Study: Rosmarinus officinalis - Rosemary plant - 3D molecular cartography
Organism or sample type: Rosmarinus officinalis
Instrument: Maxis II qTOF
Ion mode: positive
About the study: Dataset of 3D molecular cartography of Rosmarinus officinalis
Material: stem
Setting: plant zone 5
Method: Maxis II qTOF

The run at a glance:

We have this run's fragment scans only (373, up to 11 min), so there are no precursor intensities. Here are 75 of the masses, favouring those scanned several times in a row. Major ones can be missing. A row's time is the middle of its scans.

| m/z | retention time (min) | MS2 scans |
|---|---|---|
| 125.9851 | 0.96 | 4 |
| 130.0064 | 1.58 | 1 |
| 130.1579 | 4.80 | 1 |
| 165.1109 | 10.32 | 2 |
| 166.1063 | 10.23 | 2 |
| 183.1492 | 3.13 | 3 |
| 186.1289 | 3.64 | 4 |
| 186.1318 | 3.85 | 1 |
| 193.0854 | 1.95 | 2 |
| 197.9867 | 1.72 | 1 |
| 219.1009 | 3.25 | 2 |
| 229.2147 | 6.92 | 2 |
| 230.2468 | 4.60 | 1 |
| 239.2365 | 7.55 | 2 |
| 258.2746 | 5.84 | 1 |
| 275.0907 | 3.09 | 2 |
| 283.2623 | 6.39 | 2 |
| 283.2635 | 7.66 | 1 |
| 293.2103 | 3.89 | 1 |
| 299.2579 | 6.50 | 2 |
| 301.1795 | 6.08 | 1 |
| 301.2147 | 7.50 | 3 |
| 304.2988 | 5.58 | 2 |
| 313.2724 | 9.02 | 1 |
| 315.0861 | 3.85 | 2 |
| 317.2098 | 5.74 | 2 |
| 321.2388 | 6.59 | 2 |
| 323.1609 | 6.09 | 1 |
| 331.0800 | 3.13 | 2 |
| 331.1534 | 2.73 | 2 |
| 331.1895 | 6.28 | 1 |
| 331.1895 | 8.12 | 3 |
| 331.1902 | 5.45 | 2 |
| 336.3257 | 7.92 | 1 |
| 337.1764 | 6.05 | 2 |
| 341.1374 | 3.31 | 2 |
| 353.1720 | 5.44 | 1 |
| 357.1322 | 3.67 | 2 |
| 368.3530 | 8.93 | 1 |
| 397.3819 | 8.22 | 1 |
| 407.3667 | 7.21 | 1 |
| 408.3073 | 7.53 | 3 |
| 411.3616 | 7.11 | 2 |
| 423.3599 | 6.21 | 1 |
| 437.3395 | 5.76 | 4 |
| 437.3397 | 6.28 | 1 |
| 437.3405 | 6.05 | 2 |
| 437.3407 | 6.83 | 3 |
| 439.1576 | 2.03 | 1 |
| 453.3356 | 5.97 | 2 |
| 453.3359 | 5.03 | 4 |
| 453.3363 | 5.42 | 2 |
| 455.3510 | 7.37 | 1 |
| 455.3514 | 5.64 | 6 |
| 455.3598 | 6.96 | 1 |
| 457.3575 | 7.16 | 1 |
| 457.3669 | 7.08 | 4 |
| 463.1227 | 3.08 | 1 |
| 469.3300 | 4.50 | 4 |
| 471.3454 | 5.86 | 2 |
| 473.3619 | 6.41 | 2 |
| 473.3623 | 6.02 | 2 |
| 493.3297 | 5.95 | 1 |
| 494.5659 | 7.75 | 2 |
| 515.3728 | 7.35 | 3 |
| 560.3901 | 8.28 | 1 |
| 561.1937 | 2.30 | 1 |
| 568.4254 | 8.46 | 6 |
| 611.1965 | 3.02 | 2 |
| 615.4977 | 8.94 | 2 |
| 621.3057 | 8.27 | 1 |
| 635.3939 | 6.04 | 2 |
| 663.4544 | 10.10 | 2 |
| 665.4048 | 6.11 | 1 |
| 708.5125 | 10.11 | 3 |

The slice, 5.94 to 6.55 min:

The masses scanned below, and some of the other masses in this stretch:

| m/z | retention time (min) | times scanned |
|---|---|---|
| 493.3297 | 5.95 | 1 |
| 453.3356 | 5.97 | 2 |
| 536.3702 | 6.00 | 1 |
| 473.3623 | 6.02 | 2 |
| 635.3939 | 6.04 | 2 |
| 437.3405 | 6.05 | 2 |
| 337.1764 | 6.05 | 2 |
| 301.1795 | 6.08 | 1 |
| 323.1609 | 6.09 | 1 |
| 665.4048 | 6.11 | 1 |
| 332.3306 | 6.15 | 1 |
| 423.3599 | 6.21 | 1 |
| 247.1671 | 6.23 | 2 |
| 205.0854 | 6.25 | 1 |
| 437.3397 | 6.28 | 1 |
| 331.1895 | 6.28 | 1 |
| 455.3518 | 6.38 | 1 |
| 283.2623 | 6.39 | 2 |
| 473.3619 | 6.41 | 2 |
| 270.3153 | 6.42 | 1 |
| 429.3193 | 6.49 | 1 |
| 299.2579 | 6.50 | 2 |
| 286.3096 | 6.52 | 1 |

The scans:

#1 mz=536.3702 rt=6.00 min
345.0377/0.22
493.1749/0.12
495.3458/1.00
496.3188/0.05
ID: Best ion formula, uncertain: C27H55NO7P+.
Fragment ions:
m/z 495.3458 C25H52O7P+

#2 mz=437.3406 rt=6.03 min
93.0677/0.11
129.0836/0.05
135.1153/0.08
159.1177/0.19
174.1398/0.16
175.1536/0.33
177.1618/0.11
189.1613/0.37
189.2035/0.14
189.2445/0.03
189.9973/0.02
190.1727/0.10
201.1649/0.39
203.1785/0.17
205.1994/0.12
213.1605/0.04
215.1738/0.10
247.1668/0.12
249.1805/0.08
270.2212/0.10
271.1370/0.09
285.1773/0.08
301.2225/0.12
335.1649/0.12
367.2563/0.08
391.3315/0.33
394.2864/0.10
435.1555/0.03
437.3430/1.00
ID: The ion is C30H45O2+. A better scan would help confirm this.

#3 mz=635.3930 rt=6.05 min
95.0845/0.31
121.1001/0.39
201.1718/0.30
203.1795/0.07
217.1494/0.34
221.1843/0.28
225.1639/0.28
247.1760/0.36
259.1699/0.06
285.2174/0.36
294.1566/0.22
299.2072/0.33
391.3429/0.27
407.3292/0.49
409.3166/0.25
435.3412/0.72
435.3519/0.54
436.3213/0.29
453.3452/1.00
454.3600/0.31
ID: Best ion formula, uncertain: C39H55O7+. A better scan would help confirm this. Much of the strong signal is not assigned to this ion.

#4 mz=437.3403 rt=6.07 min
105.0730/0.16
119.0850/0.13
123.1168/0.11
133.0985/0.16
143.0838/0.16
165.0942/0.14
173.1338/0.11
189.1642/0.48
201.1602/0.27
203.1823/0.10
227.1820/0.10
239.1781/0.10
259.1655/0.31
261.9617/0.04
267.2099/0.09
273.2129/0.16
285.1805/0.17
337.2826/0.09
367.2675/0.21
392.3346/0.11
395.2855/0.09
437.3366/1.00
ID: Low-mass fragments fit 123.1168 C9H15+, 119.0850 C9H11+. No confident formula. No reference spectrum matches.

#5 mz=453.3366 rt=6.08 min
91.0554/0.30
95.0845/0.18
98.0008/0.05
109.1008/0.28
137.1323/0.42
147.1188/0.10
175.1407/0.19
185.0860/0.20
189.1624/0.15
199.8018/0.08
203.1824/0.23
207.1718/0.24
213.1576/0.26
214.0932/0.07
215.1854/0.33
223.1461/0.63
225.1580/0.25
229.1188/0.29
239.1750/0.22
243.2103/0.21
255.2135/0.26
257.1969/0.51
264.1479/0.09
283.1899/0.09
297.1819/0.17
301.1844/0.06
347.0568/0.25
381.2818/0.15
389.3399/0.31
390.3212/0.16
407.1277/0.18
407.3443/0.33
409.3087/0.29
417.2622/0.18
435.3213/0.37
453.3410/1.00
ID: Low-mass fragments fit 137.1323 C10H17+, 109.1008 C8H13+. No confident formula. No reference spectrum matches.

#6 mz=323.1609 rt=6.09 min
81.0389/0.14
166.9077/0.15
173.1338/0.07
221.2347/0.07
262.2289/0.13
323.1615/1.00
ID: The ion is C19H24NaO3+. Another ion of the same compound would help confirm this.

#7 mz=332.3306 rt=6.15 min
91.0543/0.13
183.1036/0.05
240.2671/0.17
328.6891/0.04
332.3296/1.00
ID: Likely Benzyl-dimethyl-tetradecylammonium, CCCCCCCCCCCCCC[N+](C)(C)Cc1ccccc1 or a close isomer (C23H42N, [M]+). Likely class: Benzene and substituted derivatives.
Chance of each structure:
Benzyl-dimethyl-tetradecylammonium, CCCCCCCCCCCCCC[N+](C)(C)Cc1ccccc1 as [M]+, p=0.48
N-benzyl-14-methylpentadecan-1-amine, CC(C)CCCCCCCCCCCCCNCc1ccccc1 as [M+H]+, p=0.07
N-benzylhexadecan-1-amine, CCCCCCCCCCCCCCCCNCc1ccccc1 as [M+H]+, p=0.05
not listed, p=0.40
Fragment ions:
m/z 91.0543 C7H7+
m/z 240.2671 C16H34N+
m/z 332.3296 C23H42N+ precursor

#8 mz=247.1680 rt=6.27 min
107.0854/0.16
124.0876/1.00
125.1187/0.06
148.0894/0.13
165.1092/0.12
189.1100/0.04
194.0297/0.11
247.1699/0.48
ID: Best ion formula, uncertain: C12H19N6+.
Fragment ions:
m/z 107.0854 C8H11+
m/z 124.0876 C6H10N3+

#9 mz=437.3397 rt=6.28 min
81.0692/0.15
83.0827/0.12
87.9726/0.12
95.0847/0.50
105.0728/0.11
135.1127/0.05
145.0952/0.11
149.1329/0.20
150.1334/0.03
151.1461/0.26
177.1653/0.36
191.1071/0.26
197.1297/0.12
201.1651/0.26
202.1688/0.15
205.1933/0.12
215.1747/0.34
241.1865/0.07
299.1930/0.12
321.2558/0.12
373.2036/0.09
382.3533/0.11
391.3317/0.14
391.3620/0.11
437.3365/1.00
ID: Mass differences fit CH2O2 to 391.3317. Low-mass fragments fit 149.1329 C11H17+. No confident formula. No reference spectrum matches.

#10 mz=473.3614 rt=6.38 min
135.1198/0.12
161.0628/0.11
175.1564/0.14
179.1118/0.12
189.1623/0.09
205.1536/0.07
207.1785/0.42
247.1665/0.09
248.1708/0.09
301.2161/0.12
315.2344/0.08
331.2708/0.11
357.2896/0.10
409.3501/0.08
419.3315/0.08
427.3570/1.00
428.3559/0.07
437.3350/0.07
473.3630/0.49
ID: C30H49O4+; most likely C30H48O4 as [M+H]+. No structure assigned. Likely class: Prenol lipids.
Fragment ions:
m/z 189.1623 C14H21+
m/z 301.2161 C20H29O2+
m/z 419.3315 C30H43O+
m/z 427.3570 C29H47O2+
m/z 473.3630 C30H49O4+ precursor

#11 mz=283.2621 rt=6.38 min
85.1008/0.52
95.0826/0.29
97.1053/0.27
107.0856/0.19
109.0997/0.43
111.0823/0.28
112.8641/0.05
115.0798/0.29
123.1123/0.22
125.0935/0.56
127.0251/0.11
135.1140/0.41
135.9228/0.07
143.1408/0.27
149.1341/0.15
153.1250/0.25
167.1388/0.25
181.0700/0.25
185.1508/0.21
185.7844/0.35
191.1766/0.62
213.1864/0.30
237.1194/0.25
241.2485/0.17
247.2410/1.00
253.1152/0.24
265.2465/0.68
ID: C18H35O2+; most likely C18H34O2 as [M+H]+. No structure assigned. Much of the strong signal is not assigned to this ion.

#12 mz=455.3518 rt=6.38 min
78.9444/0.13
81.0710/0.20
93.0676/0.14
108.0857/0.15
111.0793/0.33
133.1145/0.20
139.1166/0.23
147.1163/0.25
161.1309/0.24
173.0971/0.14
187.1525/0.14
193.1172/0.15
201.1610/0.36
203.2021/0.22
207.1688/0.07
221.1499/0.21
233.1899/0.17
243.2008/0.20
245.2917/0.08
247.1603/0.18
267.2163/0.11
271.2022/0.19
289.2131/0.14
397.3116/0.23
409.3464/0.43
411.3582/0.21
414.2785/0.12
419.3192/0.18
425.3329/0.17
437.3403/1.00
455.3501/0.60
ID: C30H47O3+; most likely C30H46O3 as [M+H]+. No structure assigned.

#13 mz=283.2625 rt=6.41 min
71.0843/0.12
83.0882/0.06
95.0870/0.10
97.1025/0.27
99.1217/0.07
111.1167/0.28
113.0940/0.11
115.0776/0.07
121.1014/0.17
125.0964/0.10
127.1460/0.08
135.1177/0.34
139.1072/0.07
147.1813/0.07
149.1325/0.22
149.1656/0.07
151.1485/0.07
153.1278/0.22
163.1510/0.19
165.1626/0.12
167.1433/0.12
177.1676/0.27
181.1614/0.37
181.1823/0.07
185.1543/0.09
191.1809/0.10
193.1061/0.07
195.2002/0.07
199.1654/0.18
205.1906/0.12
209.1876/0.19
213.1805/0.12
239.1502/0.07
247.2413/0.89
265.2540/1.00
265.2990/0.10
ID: The ion is C18H35O2+.
Fragment ions:
m/z 71.0843 C5H11+
m/z 111.1167 C8H15+
m/z 121.1014 C9H13+
m/z 125.0964 C8H13O+
m/z 135.1177 C10H15+
m/z 149.1325 C11H17+
m/z 151.1485 C11H19+
m/z 153.1278 C10H17O+
m/z 165.1626 C12H21+
m/z 167.1433 C11H19O+
m/z 185.1543 C11H21O2+
m/z 247.2413 C18H31+
m/z 265.2540 C18H33O+

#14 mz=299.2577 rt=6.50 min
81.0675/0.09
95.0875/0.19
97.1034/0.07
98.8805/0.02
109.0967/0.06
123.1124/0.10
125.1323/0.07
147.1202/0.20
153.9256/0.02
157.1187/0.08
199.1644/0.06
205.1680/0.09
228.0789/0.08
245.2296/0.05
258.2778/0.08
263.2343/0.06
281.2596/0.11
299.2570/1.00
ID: C18H35O3+; most likely C18H34O3 as [M+H]+. No structure assigned.

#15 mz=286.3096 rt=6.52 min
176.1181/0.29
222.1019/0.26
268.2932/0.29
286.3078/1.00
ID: Best ion formula, uncertain: C18H40NO+.

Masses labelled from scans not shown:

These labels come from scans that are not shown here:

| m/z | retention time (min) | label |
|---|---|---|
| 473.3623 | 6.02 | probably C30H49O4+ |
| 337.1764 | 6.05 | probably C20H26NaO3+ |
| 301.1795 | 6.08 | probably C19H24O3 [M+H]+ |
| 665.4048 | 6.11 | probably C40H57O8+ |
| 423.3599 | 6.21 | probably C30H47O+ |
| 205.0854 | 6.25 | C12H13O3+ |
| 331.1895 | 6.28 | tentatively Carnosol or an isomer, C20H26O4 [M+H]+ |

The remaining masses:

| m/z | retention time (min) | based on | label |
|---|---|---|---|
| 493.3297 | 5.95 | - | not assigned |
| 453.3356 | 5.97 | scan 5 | not assigned |
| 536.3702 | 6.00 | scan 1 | tentatively C27H55NO7P+ |
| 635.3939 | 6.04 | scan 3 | tentatively C39H55O7+ (the spectrum may be mixed) |
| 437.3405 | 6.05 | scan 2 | probably C30H45O2+ |
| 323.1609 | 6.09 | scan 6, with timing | probably [M+Na]+ of the molecule that gives 301.1795 (C19H24O3) |
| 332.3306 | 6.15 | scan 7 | likely Benzyl-dimethyl-tetradecylammonium or an isomer, C23H42N [M]+, usually a lab contaminant |
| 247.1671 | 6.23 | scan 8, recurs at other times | tentatively C12H19N6+ (perhaps background, or a peak's tail) |
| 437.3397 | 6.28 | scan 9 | not assigned |
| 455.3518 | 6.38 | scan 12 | probably C30H46O3 [M+H]+ |
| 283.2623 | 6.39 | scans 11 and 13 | probably C18H34O2 [M+H]+ (the spectrum may be mixed) |
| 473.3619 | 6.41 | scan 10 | probably C30H48O4 [M+H]+ |
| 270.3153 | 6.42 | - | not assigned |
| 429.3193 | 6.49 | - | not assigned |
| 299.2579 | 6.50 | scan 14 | probably C18H34O3 [M+H]+ |
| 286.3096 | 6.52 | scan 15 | tentatively C18H40NO+ |

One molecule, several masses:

- At 6.08 min, 2 masses probably come from one molecule, C19H24O3: 301.1795 [M+H]+ and 323.1609 [M+Na]+.